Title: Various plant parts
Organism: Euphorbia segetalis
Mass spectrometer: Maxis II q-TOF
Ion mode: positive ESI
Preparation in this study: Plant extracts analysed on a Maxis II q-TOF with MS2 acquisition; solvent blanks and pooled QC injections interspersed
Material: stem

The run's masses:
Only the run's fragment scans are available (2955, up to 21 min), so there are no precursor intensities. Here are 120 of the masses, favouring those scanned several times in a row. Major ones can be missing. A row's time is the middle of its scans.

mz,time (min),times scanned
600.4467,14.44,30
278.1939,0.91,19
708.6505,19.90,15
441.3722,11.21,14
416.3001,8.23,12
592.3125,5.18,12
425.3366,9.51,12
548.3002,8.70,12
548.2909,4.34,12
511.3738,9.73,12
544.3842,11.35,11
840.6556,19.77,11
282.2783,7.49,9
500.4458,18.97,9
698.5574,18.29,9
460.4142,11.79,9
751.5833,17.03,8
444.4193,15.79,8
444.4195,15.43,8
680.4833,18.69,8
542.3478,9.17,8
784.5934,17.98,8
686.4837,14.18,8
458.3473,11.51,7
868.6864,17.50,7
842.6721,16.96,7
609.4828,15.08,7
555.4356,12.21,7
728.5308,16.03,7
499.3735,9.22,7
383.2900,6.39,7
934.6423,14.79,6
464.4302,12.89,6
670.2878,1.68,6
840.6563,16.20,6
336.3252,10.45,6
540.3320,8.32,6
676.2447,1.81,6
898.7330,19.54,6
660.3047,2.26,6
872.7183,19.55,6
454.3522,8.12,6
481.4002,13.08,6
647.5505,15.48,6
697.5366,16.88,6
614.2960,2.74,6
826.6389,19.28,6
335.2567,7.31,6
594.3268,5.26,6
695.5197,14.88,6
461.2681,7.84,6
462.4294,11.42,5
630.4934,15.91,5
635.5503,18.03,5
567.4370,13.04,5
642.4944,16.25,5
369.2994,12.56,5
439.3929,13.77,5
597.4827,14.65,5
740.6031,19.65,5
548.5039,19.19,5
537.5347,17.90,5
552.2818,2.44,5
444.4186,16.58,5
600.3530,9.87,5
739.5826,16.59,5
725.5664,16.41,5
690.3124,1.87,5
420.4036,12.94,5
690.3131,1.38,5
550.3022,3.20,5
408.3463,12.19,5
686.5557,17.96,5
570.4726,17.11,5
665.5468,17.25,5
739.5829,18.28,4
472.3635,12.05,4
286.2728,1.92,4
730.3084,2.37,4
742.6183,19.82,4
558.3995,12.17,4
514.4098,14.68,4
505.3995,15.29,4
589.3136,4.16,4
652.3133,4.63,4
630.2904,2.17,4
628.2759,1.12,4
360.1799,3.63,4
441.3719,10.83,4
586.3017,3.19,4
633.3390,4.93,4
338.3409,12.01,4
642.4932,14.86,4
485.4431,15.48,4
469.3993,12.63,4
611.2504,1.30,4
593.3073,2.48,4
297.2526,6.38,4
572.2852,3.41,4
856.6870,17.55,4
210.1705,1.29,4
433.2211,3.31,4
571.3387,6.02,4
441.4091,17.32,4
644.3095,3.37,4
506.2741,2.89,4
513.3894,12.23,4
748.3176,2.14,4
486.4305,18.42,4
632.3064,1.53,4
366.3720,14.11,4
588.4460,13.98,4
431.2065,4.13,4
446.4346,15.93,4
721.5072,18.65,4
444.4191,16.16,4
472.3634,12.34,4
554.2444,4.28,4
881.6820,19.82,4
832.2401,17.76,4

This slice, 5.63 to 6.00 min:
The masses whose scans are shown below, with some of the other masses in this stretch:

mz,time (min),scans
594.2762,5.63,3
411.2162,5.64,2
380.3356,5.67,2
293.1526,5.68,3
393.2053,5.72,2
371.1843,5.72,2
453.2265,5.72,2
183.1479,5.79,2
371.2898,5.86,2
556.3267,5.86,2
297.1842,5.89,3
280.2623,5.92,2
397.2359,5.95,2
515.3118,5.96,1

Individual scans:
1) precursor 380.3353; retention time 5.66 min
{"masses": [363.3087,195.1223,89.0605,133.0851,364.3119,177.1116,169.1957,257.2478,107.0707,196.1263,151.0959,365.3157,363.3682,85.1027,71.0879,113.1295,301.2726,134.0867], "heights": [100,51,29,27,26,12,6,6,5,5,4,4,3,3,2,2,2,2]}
Tentatively 3,6,9,12-Tetraoxatetracosan-1-ol, CCCCCCCCCCCCOCCOCCOCCOCCO or a related isomer (C20H42O5, [M+NH4]+).

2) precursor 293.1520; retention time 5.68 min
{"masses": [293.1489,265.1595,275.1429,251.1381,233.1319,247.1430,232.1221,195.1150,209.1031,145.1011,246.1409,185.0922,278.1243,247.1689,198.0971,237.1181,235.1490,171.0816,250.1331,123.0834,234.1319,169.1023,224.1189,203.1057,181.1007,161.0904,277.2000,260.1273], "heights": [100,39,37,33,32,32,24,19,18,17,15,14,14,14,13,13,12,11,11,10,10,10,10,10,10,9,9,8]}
Mass differences fit H2O to 275.1429, C2H4O2 to 233.1319. By mass alone: 161.0904 C6H13N2O3+.

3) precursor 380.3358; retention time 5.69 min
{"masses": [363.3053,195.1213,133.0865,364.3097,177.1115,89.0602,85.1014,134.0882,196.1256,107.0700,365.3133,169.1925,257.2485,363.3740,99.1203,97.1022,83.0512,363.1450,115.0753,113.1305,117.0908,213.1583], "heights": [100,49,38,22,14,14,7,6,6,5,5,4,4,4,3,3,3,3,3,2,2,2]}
Composition C20H46NO5+; not identified further.

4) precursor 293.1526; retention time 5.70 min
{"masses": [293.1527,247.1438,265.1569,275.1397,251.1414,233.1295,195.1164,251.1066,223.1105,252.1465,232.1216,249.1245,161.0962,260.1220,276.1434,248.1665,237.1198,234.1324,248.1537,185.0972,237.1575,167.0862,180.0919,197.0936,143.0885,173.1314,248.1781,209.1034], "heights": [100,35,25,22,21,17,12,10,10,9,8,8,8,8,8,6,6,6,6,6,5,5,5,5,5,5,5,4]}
Ion formula probably C20H21O2+. May be an in-source fragment.

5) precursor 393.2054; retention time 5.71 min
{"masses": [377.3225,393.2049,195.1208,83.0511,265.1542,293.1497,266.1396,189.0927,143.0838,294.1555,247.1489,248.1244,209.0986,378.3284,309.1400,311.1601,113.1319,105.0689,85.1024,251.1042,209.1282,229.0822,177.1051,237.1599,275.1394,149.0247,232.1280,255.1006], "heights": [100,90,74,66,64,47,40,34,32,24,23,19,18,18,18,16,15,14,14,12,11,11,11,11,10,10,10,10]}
Ion formula probably C25H29O4+. Another ion of the same compound would help confirm this. Much of the strong signal is not assigned to this ion.

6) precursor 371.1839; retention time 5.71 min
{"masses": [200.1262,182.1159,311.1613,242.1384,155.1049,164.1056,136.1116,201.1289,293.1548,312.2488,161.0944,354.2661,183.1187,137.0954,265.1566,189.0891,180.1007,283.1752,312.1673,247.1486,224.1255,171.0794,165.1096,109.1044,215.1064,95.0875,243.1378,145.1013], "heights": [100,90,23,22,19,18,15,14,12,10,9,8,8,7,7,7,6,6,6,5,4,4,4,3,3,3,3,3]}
Mass differences fit C2H4O2 to 311.1613, C5H7NO3 to 242.1384.

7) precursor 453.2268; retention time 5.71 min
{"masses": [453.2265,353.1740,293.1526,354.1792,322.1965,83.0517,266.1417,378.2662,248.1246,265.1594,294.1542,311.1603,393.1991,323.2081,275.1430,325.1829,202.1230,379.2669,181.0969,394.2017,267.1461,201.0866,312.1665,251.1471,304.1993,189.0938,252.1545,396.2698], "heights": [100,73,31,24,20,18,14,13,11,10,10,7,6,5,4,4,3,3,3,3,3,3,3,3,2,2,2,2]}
Ion formula probably C27H33O6+. This scan alone may not settle the call.

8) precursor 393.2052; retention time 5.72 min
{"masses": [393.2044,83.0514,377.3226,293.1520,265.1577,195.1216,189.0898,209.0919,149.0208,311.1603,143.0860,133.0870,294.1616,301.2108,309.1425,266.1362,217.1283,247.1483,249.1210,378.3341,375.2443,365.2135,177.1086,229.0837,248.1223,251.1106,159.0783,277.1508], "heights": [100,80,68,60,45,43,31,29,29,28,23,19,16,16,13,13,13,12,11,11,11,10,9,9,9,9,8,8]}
Ion formula probably C25H29O4+. Another ion of the same compound would help confirm this. Much of the strong signal is not assigned to this ion.

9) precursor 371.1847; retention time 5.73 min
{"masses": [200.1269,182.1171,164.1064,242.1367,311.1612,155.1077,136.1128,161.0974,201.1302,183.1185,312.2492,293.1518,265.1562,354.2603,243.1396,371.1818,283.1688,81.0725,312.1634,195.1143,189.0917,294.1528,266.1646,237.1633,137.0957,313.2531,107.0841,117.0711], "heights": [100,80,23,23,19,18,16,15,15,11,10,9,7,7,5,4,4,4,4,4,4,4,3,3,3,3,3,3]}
Mass differences fit C2H4O2 to 311.1612. By mass alone: 136.1128 C9H14N+.

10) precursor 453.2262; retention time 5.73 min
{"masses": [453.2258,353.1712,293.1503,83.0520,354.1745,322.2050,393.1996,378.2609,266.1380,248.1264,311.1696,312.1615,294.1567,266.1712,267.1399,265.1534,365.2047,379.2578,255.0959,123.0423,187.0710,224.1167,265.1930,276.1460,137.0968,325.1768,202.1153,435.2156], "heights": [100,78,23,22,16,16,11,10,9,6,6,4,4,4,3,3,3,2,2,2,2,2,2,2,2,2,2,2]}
Ion formula probably C27H33O6+. This scan alone may not settle the call.

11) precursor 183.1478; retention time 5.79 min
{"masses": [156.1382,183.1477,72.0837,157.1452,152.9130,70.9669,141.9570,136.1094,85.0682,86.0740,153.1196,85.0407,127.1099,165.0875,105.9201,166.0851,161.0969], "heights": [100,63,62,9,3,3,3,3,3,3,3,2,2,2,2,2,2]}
Likely formula C10H18N2O ([M+H]+, ion C10H19N2O+). This scan alone may not settle the call.
Ranked candidates: N-(1-cyano-2-methylpropyl)-3-methylbutanamide, CC(C)CC(=O)NC(C#N)C(C)C as [M+H]+ 0.07; Valrocemide, CCCC(CCC)C(=O)NCC(N)=O as [M+H-H2O]+ 0.04; N-(1-cyano-2-methylpropyl)-2,2-dimethylpropanamide, CC(C)C(C#N)NC(=O)C(C)(C)C as [M+H]+ 0.03; none of these 0.86

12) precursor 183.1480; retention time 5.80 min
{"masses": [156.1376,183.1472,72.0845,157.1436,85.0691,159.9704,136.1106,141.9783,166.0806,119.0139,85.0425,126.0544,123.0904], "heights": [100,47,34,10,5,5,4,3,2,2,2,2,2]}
Likely formula C10H18N2O ([M+H]+, ion C10H19N2O+). This scan alone may not settle the call.
Ranked candidates: N-(1-cyano-2-methylpropyl)-3-methylbutanamide, CC(C)CC(=O)NC(C#N)C(C)C as [M+H]+ 0.07; Valrocemide, CCCC(CCC)C(=O)NCC(N)=O as [M+H-H2O]+ 0.04; N-(1-cyano-2-methylpropyl)-2,2-dimethylpropanamide, CC(C)C(C#N)NC(=O)C(C)(C)C as [M+H]+ 0.03; none of these 0.86

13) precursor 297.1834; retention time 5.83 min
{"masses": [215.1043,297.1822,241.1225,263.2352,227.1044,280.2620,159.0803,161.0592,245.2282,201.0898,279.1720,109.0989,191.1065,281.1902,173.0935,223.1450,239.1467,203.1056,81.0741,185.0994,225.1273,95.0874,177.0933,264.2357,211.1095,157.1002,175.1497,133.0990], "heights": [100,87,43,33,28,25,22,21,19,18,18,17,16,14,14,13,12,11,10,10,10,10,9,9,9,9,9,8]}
Ion formula probably C20H25O2+. This scan alone may not settle the call.

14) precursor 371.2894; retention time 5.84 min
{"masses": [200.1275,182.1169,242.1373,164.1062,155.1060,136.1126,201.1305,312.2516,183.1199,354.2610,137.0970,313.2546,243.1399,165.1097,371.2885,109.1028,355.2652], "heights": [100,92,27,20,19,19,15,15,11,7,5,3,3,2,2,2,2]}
Composition C20H39N2O4+; not identified further. Class: Fatty Acyls.

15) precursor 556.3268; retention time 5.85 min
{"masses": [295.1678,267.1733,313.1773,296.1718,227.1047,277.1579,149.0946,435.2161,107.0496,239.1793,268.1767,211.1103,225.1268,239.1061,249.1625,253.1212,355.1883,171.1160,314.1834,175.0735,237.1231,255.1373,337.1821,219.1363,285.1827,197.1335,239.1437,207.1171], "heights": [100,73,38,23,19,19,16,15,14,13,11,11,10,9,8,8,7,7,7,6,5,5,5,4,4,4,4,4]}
Candidate ion formulas, none certain: C32H46NO7+ 0.24.

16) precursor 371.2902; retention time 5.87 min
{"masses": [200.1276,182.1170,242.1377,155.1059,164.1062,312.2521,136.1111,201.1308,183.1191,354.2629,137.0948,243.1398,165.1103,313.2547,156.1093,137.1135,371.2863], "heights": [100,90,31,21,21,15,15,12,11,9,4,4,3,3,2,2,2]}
Composition C20H39N2O4+; not identified further. Class: Fatty Acyls.

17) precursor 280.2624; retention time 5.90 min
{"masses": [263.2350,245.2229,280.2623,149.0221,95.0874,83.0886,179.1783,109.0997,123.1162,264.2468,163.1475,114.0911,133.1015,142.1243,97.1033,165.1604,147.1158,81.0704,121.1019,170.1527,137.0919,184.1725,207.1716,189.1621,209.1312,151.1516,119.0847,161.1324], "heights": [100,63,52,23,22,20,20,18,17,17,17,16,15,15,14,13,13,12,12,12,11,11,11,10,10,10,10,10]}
Tentatively the lipid FA 18:2 amide (C18H33NO, [M+H]+).

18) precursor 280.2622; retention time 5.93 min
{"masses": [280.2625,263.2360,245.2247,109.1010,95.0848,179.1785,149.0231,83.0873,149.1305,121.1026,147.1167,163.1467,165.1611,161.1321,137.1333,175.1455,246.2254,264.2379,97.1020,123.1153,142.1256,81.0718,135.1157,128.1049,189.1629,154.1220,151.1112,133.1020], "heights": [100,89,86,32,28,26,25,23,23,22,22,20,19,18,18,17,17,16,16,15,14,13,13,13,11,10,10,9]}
Tentatively the lipid FA 18:2 amide (C18H33NO, [M+H]+).

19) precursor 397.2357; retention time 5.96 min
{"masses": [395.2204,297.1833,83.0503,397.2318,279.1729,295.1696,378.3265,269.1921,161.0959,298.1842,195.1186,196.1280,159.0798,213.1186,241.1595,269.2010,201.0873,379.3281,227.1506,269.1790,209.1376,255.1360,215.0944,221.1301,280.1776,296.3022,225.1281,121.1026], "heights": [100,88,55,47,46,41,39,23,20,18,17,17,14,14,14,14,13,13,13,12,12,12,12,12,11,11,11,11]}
Ion formula probably C25H33O4+.

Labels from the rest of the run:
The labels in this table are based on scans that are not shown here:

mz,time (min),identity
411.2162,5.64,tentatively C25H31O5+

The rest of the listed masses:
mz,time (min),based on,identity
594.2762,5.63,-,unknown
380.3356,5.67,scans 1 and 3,"tentatively 3,6,9,12-Tetraoxatetracosan-1-ol or an isomer, C20H42O5 [M+NH4]+, usually a lab contaminant"
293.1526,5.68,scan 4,tentatively C20H21O2+
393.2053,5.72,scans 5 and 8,tentatively C25H29O4+ (the spectrum may be mixed)
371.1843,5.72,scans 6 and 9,unknown
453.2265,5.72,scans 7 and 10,tentatively C27H33O6+
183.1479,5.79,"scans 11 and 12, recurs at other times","probably C10H18N2O [M+H]+ (perhaps background, or a peak's tail)"
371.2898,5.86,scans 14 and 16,C20H39N2O4+
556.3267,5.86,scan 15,unknown
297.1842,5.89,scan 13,tentatively C20H25O2+
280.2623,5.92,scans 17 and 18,"tentatively FA 18:2 amide, C18H33NO [M+H]+"
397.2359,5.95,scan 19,tentatively C25H33O4+
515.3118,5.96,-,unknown